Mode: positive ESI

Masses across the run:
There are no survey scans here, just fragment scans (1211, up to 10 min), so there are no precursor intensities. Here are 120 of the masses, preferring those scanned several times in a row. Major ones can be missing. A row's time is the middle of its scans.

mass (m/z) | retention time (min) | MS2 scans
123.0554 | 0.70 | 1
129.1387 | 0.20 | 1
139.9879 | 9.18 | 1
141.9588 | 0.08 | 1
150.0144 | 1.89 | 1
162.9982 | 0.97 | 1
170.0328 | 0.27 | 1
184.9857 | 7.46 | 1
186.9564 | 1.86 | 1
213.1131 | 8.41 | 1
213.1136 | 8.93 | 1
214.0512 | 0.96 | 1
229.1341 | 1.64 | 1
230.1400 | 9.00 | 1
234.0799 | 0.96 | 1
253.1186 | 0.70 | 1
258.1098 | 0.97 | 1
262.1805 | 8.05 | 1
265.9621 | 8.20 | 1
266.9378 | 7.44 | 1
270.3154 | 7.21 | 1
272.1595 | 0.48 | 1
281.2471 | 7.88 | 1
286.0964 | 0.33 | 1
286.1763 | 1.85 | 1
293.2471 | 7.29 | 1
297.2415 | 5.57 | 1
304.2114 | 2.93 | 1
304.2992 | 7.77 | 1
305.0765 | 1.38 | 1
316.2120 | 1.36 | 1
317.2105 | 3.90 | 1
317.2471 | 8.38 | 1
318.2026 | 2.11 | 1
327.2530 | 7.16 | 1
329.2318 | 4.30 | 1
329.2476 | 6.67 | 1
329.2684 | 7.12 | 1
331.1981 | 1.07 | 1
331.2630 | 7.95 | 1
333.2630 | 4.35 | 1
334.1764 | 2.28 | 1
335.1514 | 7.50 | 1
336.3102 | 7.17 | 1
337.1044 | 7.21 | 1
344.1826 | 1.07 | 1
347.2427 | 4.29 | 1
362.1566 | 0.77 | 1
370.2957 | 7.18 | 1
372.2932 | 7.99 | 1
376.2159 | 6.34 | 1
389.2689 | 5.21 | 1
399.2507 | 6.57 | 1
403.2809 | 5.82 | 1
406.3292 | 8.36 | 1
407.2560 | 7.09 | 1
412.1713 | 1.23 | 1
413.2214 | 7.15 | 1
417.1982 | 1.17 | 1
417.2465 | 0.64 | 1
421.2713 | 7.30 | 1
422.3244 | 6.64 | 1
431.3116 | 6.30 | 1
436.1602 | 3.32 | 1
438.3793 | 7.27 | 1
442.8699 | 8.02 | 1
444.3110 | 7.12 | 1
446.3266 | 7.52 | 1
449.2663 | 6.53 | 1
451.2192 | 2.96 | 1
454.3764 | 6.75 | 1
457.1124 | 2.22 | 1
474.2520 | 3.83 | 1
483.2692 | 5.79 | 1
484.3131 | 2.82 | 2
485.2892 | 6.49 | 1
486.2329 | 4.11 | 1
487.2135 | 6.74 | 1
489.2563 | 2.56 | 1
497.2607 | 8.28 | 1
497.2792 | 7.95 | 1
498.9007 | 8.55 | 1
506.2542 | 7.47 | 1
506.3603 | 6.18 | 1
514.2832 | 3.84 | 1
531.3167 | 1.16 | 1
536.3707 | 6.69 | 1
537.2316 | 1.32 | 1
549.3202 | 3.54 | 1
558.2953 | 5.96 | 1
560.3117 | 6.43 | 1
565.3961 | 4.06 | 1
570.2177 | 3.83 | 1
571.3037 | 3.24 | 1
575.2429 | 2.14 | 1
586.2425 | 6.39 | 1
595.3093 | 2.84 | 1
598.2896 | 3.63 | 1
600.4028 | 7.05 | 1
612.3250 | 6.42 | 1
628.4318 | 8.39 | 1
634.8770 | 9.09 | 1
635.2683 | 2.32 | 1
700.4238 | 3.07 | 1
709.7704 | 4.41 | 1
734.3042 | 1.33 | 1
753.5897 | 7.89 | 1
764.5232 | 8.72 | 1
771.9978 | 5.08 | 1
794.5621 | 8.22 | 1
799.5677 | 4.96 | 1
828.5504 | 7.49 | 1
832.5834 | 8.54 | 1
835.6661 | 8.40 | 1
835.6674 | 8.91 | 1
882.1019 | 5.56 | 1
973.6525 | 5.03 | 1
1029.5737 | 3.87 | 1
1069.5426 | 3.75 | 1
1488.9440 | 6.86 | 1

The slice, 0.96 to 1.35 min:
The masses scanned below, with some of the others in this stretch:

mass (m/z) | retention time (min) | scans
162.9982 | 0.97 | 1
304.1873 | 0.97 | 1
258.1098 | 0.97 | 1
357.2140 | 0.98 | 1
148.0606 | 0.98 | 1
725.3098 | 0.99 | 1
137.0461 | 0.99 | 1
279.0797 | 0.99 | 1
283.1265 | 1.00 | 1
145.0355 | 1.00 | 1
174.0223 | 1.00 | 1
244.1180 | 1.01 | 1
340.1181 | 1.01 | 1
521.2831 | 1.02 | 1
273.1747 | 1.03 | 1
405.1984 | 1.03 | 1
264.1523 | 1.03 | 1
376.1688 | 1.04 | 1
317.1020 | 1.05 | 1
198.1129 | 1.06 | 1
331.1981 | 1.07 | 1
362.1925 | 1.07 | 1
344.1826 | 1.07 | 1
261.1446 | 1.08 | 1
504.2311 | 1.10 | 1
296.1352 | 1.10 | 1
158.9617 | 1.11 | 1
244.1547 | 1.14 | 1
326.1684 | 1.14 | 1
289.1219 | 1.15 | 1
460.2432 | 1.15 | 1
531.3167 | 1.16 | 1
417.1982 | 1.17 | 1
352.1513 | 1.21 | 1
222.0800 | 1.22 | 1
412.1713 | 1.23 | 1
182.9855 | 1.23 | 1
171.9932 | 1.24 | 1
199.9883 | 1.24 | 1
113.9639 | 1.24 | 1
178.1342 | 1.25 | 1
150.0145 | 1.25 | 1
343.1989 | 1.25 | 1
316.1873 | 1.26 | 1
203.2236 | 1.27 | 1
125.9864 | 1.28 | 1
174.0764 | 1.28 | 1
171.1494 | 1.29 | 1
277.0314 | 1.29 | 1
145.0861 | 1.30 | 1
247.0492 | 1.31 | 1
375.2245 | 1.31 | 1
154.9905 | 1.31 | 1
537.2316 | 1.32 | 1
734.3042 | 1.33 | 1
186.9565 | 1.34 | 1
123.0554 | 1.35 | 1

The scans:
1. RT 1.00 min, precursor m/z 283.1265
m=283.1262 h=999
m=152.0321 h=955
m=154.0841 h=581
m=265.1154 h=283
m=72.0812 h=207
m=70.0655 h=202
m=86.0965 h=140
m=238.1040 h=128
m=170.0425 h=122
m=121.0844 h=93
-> C11H20N2NaO5+; most likely C11H20N2O5 as [M+Na]+. No structure assigned. Estimated probability 0.98.
Peaks:
- m/z 283.1262 precursor
- m/z 265.1154 C11H18N2NaO4+
- m/z 170.0425 C5H9NNaO4+
- m/z 154.0841 C6H13NNaO2+
- m/z 152.0321 C5H7NNaO3+
- m/z 86.0965 C5H12N+
- m/z 72.0812 C4H10N+
- m/z 70.0655 C4H8N+
Chance of each structure for C11H20N2O5 [M+Na]+:
- gamma-Glutamylleucine, CC(C)CC(NC(=O)CCC(N)C(=O)O)C(=O)O, p=0.15
- gamma-Glu-Ile, CCC(C)C(NC(=O)CCC(N)C(=O)O)C(=O)O, p=0.06
- other, p=0.79

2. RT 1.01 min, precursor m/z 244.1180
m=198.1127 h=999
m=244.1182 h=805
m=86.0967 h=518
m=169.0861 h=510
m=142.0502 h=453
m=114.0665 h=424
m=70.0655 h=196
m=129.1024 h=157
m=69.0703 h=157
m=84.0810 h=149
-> Ion formula C11H18NO5+; adduct and structure open. Estimated probability 1.00.
Peaks:
- m/z 244.1182 precursor
- m/z 198.1127 C10H16NO3+
- m/z 169.0861 C9H13O3+
- m/z 142.0502 C6H8NO3+
- m/z 86.0967 C5H12N+
- m/z 84.0810 C5H10N+
- m/z 70.0655 C4H8N+
- m/z 69.0703 C5H9+

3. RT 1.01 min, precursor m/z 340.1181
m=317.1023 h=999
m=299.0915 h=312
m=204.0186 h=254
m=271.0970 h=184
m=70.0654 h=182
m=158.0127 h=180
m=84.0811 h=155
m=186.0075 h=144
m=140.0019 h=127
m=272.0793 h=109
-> Low-mass fragments fit 84.0811 C5H10N+, 70.0654 C4H8N+.

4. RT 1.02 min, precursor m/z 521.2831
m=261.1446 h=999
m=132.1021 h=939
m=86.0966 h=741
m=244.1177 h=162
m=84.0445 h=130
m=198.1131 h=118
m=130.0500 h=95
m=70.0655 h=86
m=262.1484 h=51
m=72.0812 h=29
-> Elutes with scan 1, and together they fit one molecule, C11H20N2O5, as [M+Na]+ there and [2M+H]+ here. The ion is then C22H41N4O10+.
Peaks:
- m/z 261.1446 C11H21N2O5+
- m/z 244.1177 C11H18NO5+
- m/z 198.1131 C10H16NO3+
- m/z 132.1021 C6H14NO2+
- m/z 130.0500 C5H8NO3+
- m/z 86.0966 C5H12N+
- m/z 84.0445 C4H6NO+
- m/z 70.0655 C4H8N+

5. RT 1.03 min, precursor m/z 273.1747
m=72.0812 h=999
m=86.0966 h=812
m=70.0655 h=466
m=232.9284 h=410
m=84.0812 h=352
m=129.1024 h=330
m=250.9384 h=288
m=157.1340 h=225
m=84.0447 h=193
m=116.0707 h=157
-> Tentative formulas, best first: C12H25N4OS+, score 0.25. Low-mass fragments fit 157.1340 C8H17N2O+, 129.1024 C6H13N2O+, 86.0966 C5H12N+, 84.0812 C5H10N+, 84.0447 C4H6NO+, 72.0812 C4H10N+, 70.0655 C4H8N+.

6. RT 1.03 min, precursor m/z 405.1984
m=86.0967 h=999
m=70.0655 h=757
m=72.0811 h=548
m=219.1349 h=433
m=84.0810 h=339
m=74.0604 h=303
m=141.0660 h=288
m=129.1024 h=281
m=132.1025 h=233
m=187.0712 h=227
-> C16H29N4O8+; most likely C16H28N4O8 as [M+H]+. No structure assigned. Estimated probability 0.91.
Peaks:
- m/z 219.1349 C9H19N2O4+
- m/z 187.0712 C7H11N2O4+
- m/z 141.0660 C6H9N2O2+
- m/z 132.1025 C6H14NO2+
- m/z 129.1024 C6H13N2O+
- m/z 86.0967 C5H12N+
- m/z 84.0810 C5H10N+
- m/z 74.0604 C3H8NO+
- m/z 72.0811 C4H10N+
- m/z 70.0655 C4H8N+

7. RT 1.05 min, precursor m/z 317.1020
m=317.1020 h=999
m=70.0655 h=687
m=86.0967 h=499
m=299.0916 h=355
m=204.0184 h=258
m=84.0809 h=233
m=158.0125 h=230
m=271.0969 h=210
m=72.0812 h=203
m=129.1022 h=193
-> Losses from the precursor: H2O to 299.0916, CH2O2 to 271.0969. Low-mass fragments fit 86.0967 C5H12N+, 84.0809 C5H10N+, 72.0812 C4H10N+, 70.0655 C4H8N+.

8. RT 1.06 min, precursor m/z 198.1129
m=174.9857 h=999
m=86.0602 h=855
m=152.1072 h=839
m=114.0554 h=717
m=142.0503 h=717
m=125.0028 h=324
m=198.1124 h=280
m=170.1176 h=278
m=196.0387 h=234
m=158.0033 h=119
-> Tentative composition C10H16NO3+. Estimated probability 0.65.
Peaks:
- m/z 198.1124 precursor
- m/z 170.1176 C9H16NO2+
- m/z 152.1072 C9H14NO+
- m/z 142.0503 C6H8NO3+
- m/z 114.0554 C5H8NO2+
- m/z 86.0602 C4H8NO+

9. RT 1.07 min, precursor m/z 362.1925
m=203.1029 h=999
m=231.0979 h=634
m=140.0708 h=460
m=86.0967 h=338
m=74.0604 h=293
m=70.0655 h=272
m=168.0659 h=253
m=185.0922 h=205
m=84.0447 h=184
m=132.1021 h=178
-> C15H28N3O7+; most likely C15H27N3O7 as [M+H]+. No structure assigned. Estimated probability 0.98.
Peaks:
- m/z 231.0979 C9H15N2O5+
- m/z 203.1029 C8H15N2O4+
- m/z 185.0922 C8H13N2O3+
- m/z 168.0659 C8H10NO3+
- m/z 140.0708 C7H10NO2+
- m/z 132.1021 C6H14NO2+
- m/z 86.0967 C5H12N+
- m/z 84.0447 C4H6NO+
- m/z 74.0604 C3H8NO+
- m/z 70.0655 C4H8N+
Chance of each structure for C15H27N3O7 [M+H]+:
- Thr-Glu-Leu, CC(C)CC(NC(=O)C(CCC(=O)O)NC(=O)C(N)C(C)O)C(=O)O, p=0.25
- Thr-Glu-Ile, CCC(C)C(NC(=O)C(CCC(=O)O)NC(=O)C(N)C(C)O)C(=O)O, p=0.09
- other, p=0.66

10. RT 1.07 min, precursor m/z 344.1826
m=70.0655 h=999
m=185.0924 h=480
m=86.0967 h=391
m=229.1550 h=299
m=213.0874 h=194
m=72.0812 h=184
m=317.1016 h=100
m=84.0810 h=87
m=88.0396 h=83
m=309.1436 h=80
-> Elutes with scan 9, and the two masses fit one molecule, C15H27N3O7, as [M+H]+ there and [M+H-H2O]+ here. Without that clue: [M+H]+ of C15H25N3O6; a weak lead is Asp-Pro-Ile, CCC(C)C(NC(=O)C1CCCN1C(=O)C(N)CC(=O)O)C(=O)O or something close to it. Estimated probability 0.52.
Peaks:
- m/z 309.1436 C15H21N2O5+
- m/z 229.1550 C11H21N2O3+
- m/z 213.0874 C9H13N2O4+
- m/z 185.0924 C8H13N2O3+
- m/z 88.0396 C3H6NO2+
- m/z 86.0967 C5H12N+
- m/z 84.0810 C5H10N+
- m/z 72.0812 C4H10N+
- m/z 70.0655 C4H8N+
Chance of each structure for C15H25N3O6 [M+H]+:
- Asp-Pro-Ile, CCC(C)C(NC(=O)C1CCCN1C(=O)C(N)CC(=O)O)C(=O)O, p=0.24
- Asp-Pro-Leu, CC(C)CC(NC(=O)C1CCCN1C(=O)C(N)CC(=O)O)C(=O)O, p=0.16
- other, p=0.60

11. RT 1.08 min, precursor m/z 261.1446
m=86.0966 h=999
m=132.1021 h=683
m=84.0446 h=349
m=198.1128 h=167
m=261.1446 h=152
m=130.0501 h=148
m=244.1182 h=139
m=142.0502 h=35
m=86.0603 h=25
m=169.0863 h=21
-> Comes out with scan 1, and the two masses fit one molecule, C11H20N2O5, as [M+Na]+ there and [M+H]+ here. Level 2: gamma-Glutamylleucine | C11H20N2O5 | [M+H]+ | C(N)(CCC(O)=NC(CC(C)C)C(=O)O)C(=O)O Stereochemistry is not determined.
Peaks:
- m/z 261.1446 precursor
- m/z 244.1182 C11H18NO5+
- m/z 198.1128 C10H16NO3+
- m/z 169.0863 C9H13O3+
- m/z 142.0502 C6H8NO3+
- m/z 132.1021 C6H14NO2+
- m/z 130.0501 C5H8NO3+
- m/z 86.0966 C5H12N+
- m/z 86.0603 C4H8NO+
- m/z 84.0446 C4H6NO+

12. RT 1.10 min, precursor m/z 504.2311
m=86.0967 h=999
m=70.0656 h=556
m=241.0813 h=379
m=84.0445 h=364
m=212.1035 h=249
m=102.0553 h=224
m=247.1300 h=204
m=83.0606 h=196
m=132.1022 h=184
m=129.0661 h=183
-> Tentative composition C20H34N5O10+. This scan alone may not settle the call. Estimated probability 0.71.
Peaks:
- m/z 247.1300 C10H19N2O5+
- m/z 241.0813 C10H13N2O5+
- m/z 212.1035 C9H14N3O3+
- m/z 132.1022 C6H14NO2+
- m/z 129.0661 C5H9N2O2+
- m/z 102.0553 C4H8NO2+
- m/z 86.0967 C5H12N+
- m/z 84.0445 C4H6NO+
- m/z 83.0606 C4H7N2+
- m/z 70.0656 C4H8N+

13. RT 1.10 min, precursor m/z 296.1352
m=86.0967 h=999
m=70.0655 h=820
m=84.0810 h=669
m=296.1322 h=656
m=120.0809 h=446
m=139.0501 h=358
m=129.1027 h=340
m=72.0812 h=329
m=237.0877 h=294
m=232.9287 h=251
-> Tentative formulas, best first: C12H18N5O4+, score 0.70. Top candidate: [M+H]+ of C12H17N5O4. If C12H18N5O4+: assigned ions: 237.0877 C11H13N2O4+, 139.0501 C6H7N2O2+, 129.1027 C6H13N2O+, 120.0809 C8H10N+, 86.0967 C5H12N+, 84.0810 C5H10N+, 72.0812 C4H10N+, 70.0655 C4H8N+.

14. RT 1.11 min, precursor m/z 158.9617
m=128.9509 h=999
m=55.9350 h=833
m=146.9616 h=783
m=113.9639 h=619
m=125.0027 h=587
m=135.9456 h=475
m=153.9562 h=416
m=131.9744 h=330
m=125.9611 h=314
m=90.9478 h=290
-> Likely salt cluster ion. Estimated probability 0.80.

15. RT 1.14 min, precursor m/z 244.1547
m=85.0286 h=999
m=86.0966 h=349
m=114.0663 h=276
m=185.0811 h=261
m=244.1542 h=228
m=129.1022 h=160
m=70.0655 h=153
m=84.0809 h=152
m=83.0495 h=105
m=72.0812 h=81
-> Level 3: CAR 5:1 | C12H21NO4 | [M+H]+.
Peaks:
- m/z 244.1542 precursor
- m/z 185.0811 C9H13O4+
- m/z 86.0966 C5H12N+
- m/z 85.0286 C4H5O2+
- m/z 84.0809 C5H10N+
- m/z 83.0495 C5H7O+
- m/z 72.0812 C4H10N+
- m/z 70.0655 C4H8N+

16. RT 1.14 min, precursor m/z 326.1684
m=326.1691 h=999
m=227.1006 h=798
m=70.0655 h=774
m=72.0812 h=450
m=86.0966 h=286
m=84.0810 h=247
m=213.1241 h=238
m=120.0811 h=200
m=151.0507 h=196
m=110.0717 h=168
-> C13H25N3NaO5+; most likely C13H25N3O5 as [M+Na]+. No structure assigned. Estimated probability 0.89.
Peaks:
- m/z 326.1691 precursor
- m/z 227.1006 C8H16N2NaO4+
- m/z 213.1241 C10H17N2O3+
- m/z 151.0507 C7H7N2O2+
- m/z 120.0811 C8H10N+
- m/z 110.0717 C5H8N3+
- m/z 86.0966 C5H12N+
- m/z 84.0810 C5H10N+
- m/z 72.0812 C4H10N+
- m/z 70.0655 C4H8N+
Chance of each structure for C13H25N3O5 [M+Na]+:
- Ser-Val-Val, CC(C)C(NC(=O)C(NC(=O)C(N)CO)C(C)C)C(=O)O, p=0.31
- Val-Ser-Val, CC(C)C(N)C(=O)NC(CO)C(=O)NC(C(=O)O)C(C)C, p=0.04
- other, p=0.65

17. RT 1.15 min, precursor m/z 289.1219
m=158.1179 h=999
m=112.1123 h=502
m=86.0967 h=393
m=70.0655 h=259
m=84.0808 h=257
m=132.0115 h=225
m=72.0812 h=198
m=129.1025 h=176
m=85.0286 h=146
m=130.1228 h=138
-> Tentative formulas, best first: C12H21N2O4S+, score 0.45. Low-mass fragments fit 158.1179 C8H16NO2+, 130.1228 C7H16NO+, 129.1025 C6H13N2O+, 112.1123 C7H14N+, 86.0967 C5H12N+, 85.0286 C4H5O2+, 84.0808 C5H10N+, 72.0812 C4H10N+, 70.0655 C4H8N+.

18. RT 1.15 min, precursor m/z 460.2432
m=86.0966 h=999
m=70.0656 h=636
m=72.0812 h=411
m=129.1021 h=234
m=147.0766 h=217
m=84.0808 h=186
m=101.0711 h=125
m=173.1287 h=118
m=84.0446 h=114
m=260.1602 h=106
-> C19H34N5O8+; most likely C19H33N5O8 as [M+H]+. No structure assigned. Estimated probability 0.90.
Peaks:
- m/z 260.1602 C11H22N3O4+
- m/z 173.1287 C8H17N2O2+
- m/z 147.0766 C5H11N2O3+
- m/z 129.1021 C6H13N2O+
- m/z 101.0711 C4H9N2O+
- m/z 86.0966 C5H12N+
- m/z 84.0808 C5H10N+
- m/z 84.0446 C4H6NO+
- m/z 72.0812 C4H10N+
- m/z 70.0656 C4H8N+

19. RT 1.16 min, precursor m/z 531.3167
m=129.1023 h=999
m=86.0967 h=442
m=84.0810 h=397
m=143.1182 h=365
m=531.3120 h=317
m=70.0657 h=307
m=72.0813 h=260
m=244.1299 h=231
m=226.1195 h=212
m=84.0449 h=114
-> Tentative composition C23H43N6O8+. Estimated probability 0.82.
Peaks:
- m/z 531.3120 precursor
- m/z 244.1299 C10H18N3O4+
- m/z 226.1195 C10H16N3O3+
- m/z 143.1182 C7H15N2O+
- m/z 129.1023 C6H13N2O+
- m/z 86.0967 C5H12N+
- m/z 84.0810 C5H10N+
- m/z 84.0449 C4H6NO+
- m/z 72.0813 C4H10N+
- m/z 70.0657 C4H8N+

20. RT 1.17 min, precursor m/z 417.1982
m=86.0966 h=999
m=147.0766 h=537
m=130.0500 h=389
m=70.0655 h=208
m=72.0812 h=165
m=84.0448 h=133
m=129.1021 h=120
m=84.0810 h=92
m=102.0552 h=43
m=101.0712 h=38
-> C17H29N4O8+; most likely C17H28N4O8 as [M+H]+. No structure assigned. Estimated probability 0.97.
Peaks:
- m/z 147.0766 C5H11N2O3+
- m/z 130.0500 C5H8NO3+
- m/z 129.1021 C6H13N2O+
- m/z 102.0552 C4H8NO2+
- m/z 86.0966 C5H12N+
- m/z 84.0810 C5H10N+
- m/z 84.0448 C4H6NO+
- m/z 72.0812 C4H10N+
- m/z 70.0655 C4H8N+

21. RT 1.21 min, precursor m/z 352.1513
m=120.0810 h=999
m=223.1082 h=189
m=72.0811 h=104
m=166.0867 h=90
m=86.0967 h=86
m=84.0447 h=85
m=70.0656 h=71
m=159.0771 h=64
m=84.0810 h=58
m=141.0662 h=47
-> C16H22N3O6+; most likely C16H21N3O6 as [M+H]+. No structure assigned. Estimated probability 0.99.
Peaks:
- m/z 223.1082 C11H15N2O3+
- m/z 166.0867 C9H12NO2+
- m/z 159.0771 C6H11N2O3+
- m/z 141.0662 C6H9N2O2+
- m/z 120.0810 C8H10N+
- m/z 86.0967 C5H12N+
- m/z 84.0810 C5H10N+
- m/z 84.0447 C4H6NO+
- m/z 72.0811 C4H10N+
- m/z 70.0656 C4H8N+
Chance of each structure for C16H21N3O6 [M+H]+:
- NC(CCC(=O)NC(Cc1ccccc1)C(=O)NCC(=O)O)C(=O)O (in silico), p=0.20
- Glu-Phe-Gly, NC(CCC(=O)O)C(=O)NC(Cc1ccccc1)C(=O)NCC(=O)O, p=0.04
- Gly-Phe-Glu, NCC(=O)NC(Cc1ccccc1)C(=O)NC(CCC(=O)O)C(=O)O, p=0.03
- other, p=0.73

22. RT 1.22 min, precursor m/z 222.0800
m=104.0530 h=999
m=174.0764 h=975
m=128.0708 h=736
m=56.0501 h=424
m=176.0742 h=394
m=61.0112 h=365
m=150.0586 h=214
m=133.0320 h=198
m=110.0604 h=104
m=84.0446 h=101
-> [M+H]+ of C8H15NO4S, probably N-lactoyl-Methionine, CSCCC(NC(=O)C(C)O)C(=O)O. Estimated probability 0.76.
Peaks:
- m/z 176.0742 C7H14NO2S+
- m/z 174.0764 C7H12NO4+
- m/z 150.0586 C5H12NO2S+ (piece *NC(CCSC)C(=O)O)
- m/z 133.0320 C5H9O2S+ (piece *C(CCSC)C(=O)O)
- m/z 128.0708 C6H10NO2+
- m/z 110.0604 C6H8NO+
- m/z 104.0530 C4H10NS+
- m/z 84.0446 C4H6NO+
- m/z 61.0112 C2H5S+
- m/z 56.0501 C3H6N+
Chance of each structure for C8H15NO4S [M+H]+:
- N-lactoyl-Methionine, CSCCC(NC(=O)C(C)O)C(=O)O, p=0.76
- other, p=0.24

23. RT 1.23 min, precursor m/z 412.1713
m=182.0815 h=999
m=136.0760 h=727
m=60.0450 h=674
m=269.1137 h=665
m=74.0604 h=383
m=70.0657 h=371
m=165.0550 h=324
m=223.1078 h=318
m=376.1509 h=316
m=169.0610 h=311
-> C18H26N3O8+; most likely C18H25N3O8 as [M+H]+. No structure assigned. Estimated probability 0.98.
Peaks:
- m/z 376.1509 C18H22N3O6+
- m/z 269.1137 C12H17N2O5+
- m/z 223.1078 C11H15N2O3+
- m/z 182.0815 C9H12NO3+
- m/z 169.0610 C7H9N2O3+
- m/z 165.0550 C9H9O3+
- m/z 136.0760 C8H10NO+
- m/z 74.0604 C3H8NO+
- m/z 70.0657 C4H8N+
- m/z 60.0450 C2H6NO+

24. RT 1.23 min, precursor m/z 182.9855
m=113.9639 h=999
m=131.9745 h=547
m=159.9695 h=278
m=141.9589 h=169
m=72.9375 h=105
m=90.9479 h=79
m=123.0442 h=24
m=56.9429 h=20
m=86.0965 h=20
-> Likely inorganic or metal-containing ion. Estimated probability 0.80.

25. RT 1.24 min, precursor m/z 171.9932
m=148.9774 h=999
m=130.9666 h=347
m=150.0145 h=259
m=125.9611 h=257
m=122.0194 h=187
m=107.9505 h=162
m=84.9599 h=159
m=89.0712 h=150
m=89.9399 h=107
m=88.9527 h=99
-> Likely inorganic or metal-containing ion. Estimated probability 0.80.

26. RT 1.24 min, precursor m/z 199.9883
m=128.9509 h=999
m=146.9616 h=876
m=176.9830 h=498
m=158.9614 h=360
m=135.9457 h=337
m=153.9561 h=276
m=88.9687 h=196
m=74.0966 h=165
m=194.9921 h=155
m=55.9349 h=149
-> Likely inorganic or metal-containing ion. Estimated probability 0.80.

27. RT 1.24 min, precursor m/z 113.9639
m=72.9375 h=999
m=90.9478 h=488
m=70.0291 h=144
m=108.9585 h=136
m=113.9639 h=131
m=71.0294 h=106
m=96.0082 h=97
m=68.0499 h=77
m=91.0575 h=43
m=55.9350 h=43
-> Likely iron adduct ion: FeC2H4NO+. Estimated probability 0.97.

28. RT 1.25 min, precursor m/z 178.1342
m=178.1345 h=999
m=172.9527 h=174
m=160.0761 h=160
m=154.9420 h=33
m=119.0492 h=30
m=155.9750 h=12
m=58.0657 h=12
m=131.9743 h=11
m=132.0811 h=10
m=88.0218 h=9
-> Tentative composition C10H16N3+. May be an in-source fragment.

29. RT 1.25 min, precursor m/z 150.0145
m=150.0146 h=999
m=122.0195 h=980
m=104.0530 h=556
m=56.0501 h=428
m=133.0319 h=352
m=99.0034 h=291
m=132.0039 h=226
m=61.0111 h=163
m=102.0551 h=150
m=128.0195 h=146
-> Losses from the precursor: H2O to 132.0039, CO to 122.0195.

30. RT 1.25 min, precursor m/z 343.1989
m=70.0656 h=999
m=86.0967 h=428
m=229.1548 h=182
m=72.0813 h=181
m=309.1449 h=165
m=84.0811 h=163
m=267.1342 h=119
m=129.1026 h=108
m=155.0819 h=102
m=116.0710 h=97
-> C15H27N4O5+; most likely C15H26N4O5 as [M+H]+. No structure assigned. Estimated probability 0.94.
Peaks:
- m/z 267.1342 C13H19N2O4+
- m/z 229.1548 C11H21N2O3+
- m/z 155.0819 C7H11N2O2+
- m/z 129.1026 C6H13N2O+
- m/z 116.0710 C5H10NO2+
- m/z 86.0967 C5H12N+
- m/z 84.0811 C5H10N+
- m/z 72.0813 C4H10N+
- m/z 70.0656 C4H8N+

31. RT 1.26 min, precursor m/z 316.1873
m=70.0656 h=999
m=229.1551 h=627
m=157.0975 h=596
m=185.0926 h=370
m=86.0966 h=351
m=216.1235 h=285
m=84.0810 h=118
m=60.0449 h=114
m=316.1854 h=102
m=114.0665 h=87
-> C14H26N3O5+; most likely C14H25N3O5 as [M+H]+. No structure assigned. Estimated probability 0.99.
Peaks:
- m/z 316.1854 precursor
- m/z 229.1551 C11H21N2O3+
- m/z 216.1235 C10H18NO4+
- m/z 185.0926 C8H13N2O3+
- m/z 157.0975 C7H13N2O2+
- m/z 114.0665 C4H8N3O+
- m/z 86.0966 C5H12N+
- m/z 84.0810 C5H10N+
- m/z 70.0656 C4H8N+
- m/z 60.0449 C2H6NO+
Chance of each structure for C14H25N3O5 [M+H]+:
- Ser-Pro-Ile, CCC(C)C(NC(=O)C1CCCN1C(=O)C(N)CO)C(=O)O, p=0.07
- Ser-Pro-Leu, CC(C)CC(NC(=O)C1CCCN1C(=O)C(N)CO)C(=O)O, p=0.05
- other, p=0.88

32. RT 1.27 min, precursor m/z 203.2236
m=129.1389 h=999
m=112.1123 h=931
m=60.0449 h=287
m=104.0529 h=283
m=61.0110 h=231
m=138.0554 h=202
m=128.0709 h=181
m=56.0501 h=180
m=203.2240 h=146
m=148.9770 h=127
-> Tentatively Spermine, NCCCNCCCCNCCCN (C10H26N4, [M+H]+). Much of the strong signal is not assigned to this ion.

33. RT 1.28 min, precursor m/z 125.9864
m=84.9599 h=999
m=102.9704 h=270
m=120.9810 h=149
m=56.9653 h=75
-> Likely calcium adduct ion: CaC3H4NO2+. Estimated probability 0.65.

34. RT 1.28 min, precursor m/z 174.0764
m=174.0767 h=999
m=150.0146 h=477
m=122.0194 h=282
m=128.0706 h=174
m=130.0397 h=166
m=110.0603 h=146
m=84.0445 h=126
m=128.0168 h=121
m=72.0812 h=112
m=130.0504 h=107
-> Ion formula C7H12NO4+; adduct and structure open. May be an in-source fragment.

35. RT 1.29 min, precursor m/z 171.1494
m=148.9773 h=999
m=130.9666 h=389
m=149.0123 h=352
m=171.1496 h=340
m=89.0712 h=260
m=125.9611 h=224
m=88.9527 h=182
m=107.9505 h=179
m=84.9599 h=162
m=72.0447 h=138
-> Tentative composition C9H19N2O+. Much of the strong signal is not assigned to this ion.

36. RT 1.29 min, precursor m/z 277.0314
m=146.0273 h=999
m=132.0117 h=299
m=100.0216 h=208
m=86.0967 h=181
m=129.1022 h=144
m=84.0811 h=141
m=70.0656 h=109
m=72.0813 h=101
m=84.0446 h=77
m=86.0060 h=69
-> C9H13N2O4S2+; most likely C9H12N2O4S2 as [M+H]+. No structure assigned. Estimated probability 0.79.
Peaks:
- m/z 146.0273 C5H8NO2S+
- m/z 132.0117 C4H6NO2S+
- m/z 129.1022 C6H13N2O+
- m/z 100.0216 C4H6NS+
- m/z 86.0060 C3H4NS+
- m/z 84.0811 C5H10N+
- m/z 84.0446 C4H6NO+
- m/z 72.0813 C4H10N+
- m/z 70.0656 C4H8N+
Chance of each structure for C9H12N2O4S2 [M+H]+:
- O=C(O)C1CSC(CC2NC(C(=O)O)CS2)=N1 (in silico), p=0.07
- O=C(O)C1CSC(N2CCC(=S)C2C(=O)O)N1, p=0.03
- other, p=0.90

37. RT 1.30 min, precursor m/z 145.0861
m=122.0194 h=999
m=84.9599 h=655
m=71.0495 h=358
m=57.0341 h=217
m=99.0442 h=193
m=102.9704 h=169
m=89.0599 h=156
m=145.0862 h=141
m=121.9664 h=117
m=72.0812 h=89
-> Tentative composition C7H13O3+. Much of the strong signal is not assigned to this ion.

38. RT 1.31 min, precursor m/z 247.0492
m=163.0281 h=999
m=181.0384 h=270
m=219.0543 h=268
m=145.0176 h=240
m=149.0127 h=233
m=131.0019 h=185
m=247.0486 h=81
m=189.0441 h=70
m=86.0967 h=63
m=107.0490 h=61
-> Likely metal adduct ion. Estimated probability 0.93.

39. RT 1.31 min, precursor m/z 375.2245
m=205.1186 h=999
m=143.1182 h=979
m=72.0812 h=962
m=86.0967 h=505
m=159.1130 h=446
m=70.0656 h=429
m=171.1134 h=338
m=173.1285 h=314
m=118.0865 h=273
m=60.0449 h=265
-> C16H31N4O6+; most likely C16H30N4O6 as [M+H]+. No structure assigned. Estimated probability 1.00.
Peaks:
- m/z 205.1186 C8H17N2O4+
- m/z 173.1285 C8H17N2O2+
- m/z 171.1134 C8H15N2O2+
- m/z 159.1130 C7H15N2O2+
- m/z 143.1182 C7H15N2O+
- m/z 118.0865 C5H12NO2+
- m/z 86.0967 C5H12N+
- m/z 72.0812 C4H10N+
- m/z 70.0656 C4H8N+
- m/z 60.0449 C2H6NO+

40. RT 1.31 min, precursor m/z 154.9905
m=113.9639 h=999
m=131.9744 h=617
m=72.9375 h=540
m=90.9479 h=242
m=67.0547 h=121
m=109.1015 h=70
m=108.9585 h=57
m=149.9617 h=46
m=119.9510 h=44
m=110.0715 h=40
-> Likely inorganic or metal-containing ion. Estimated probability 0.80.

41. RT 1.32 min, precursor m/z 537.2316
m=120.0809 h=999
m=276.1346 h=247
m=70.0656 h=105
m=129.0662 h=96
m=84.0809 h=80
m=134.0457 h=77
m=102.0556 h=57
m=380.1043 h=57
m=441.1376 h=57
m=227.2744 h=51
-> C23H33N6O9+; most likely C23H32N6O9 as [M+H]+. No structure assigned. Estimated probability 0.94.
Peaks:
- m/z 441.1376 C16H21N6O9+
- m/z 276.1346 C14H18N3O3+
- m/z 129.0662 C5H9N2O2+
- m/z 120.0809 C8H10N+
- m/z 102.0556 C4H8NO2+
- m/z 84.0809 C5H10N+
- m/z 70.0656 C4H8N+

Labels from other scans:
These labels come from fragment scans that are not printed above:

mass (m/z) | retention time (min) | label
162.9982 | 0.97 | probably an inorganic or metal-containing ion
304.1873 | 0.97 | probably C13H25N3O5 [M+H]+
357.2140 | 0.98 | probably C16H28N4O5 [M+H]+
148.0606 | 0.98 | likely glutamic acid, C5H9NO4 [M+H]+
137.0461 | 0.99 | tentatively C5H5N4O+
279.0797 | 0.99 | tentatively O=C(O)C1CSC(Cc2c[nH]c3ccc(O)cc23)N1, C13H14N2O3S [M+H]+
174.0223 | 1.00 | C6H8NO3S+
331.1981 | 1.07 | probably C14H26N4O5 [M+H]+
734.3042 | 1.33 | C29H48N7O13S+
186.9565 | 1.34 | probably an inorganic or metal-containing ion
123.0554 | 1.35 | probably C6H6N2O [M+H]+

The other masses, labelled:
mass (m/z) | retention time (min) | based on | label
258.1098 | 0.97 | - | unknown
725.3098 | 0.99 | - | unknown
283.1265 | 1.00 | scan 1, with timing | probably [M+Na]+ of the molecule that gives 261.1446 (putatively gamma-Glutamylleucine or an isomer)
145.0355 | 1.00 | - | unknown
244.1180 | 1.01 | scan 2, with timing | probably [M+H-NH3]+ of the molecule that gives 261.1446 (putatively gamma-Glutamylleucine or an isomer)
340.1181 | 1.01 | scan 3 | unknown
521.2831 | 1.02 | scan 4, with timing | probably [2M+H]+ of the molecule that gives 261.1446 (putatively gamma-Glutamylleucine or an isomer)
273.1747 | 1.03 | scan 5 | unknown
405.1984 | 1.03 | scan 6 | probably C16H28N4O8 [M+H]+
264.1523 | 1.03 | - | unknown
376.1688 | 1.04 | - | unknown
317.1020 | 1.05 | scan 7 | unknown
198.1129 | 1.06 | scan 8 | tentatively C10H16NO3+
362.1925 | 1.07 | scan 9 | probably C15H27N3O7 [M+H]+
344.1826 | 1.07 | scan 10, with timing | tentatively Asp-Pro-Ile or an isomer, C15H25N3O6 [M+H]+, though it may just be [M+H-H2O]+ of the molecule that gives 362.1925 (C15H27N3O7)
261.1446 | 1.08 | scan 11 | putatively gamma-Glutamylleucine or an isomer, C11H20N2O5 [M+H]+
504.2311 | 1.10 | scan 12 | tentatively C20H34N5O10+
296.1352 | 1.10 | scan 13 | unknown
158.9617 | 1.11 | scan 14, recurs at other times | probably a salt cluster ion (perhaps background, or a peak's tail)
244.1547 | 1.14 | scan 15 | CAR 5:1, C12H21NO4 [M+H]+
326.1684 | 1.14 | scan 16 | probably C13H25N3O5 [M+Na]+
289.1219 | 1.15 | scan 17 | unknown
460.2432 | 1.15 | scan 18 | probably C19H33N5O8 [M+H]+
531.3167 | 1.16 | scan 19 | tentatively C23H43N6O8+
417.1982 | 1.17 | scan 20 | probably C17H28N4O8 [M+H]+
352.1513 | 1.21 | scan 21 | probably C16H21N3O6 [M+H]+
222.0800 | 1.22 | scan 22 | likely N-lactoyl-Methionine, C8H15NO4S [M+H]+
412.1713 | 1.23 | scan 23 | probably C18H25N3O8 [M+H]+
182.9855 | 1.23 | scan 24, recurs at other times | probably an inorganic or metal-containing ion (perhaps background, or a peak's tail)
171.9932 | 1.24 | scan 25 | probably an inorganic or metal-containing ion
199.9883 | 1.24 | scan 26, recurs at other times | probably an inorganic or metal-containing ion (perhaps background, or a peak's tail)
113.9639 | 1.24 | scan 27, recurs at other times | probably an iron adduct ion (perhaps background, or a peak's tail)
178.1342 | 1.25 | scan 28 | tentatively C10H16N3+
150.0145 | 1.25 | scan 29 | unknown
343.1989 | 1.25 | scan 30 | probably C15H26N4O5 [M+H]+
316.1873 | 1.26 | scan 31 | probably C14H25N3O5 [M+H]+
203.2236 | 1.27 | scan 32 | tentatively Spermine, C10H26N4 [M+H]+ (the spectrum may be mixed)
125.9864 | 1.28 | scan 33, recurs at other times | probably a calcium adduct ion (perhaps background, or a peak's tail)
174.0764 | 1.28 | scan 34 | probably C7H12NO4+
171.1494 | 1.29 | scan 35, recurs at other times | tentatively C9H19N2O+ (the spectrum may be mixed) (perhaps background, or a peak's tail)
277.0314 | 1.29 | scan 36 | probably C9H12N2O4S2 [M+H]+
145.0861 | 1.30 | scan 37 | tentatively C7H13O3+ (the spectrum may be mixed)
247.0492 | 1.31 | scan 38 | probably a metal adduct ion
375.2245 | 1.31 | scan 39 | probably C16H30N4O6 [M+H]+
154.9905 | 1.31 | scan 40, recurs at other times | probably an inorganic or metal-containing ion (perhaps background, or a peak's tail)
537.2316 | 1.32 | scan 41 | probably C23H32N6O9 [M+H]+

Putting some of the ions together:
- At 1.08 min, 4 masses probably come from one molecule, putatively gamma-Glutamylleucine or an isomer (C11H20N2O5): 261.1446 [M+H]+, 283.1265 [M+Na]+, 521.2831 [2M+H]+ and 244.1180 [M+H-NH3]+.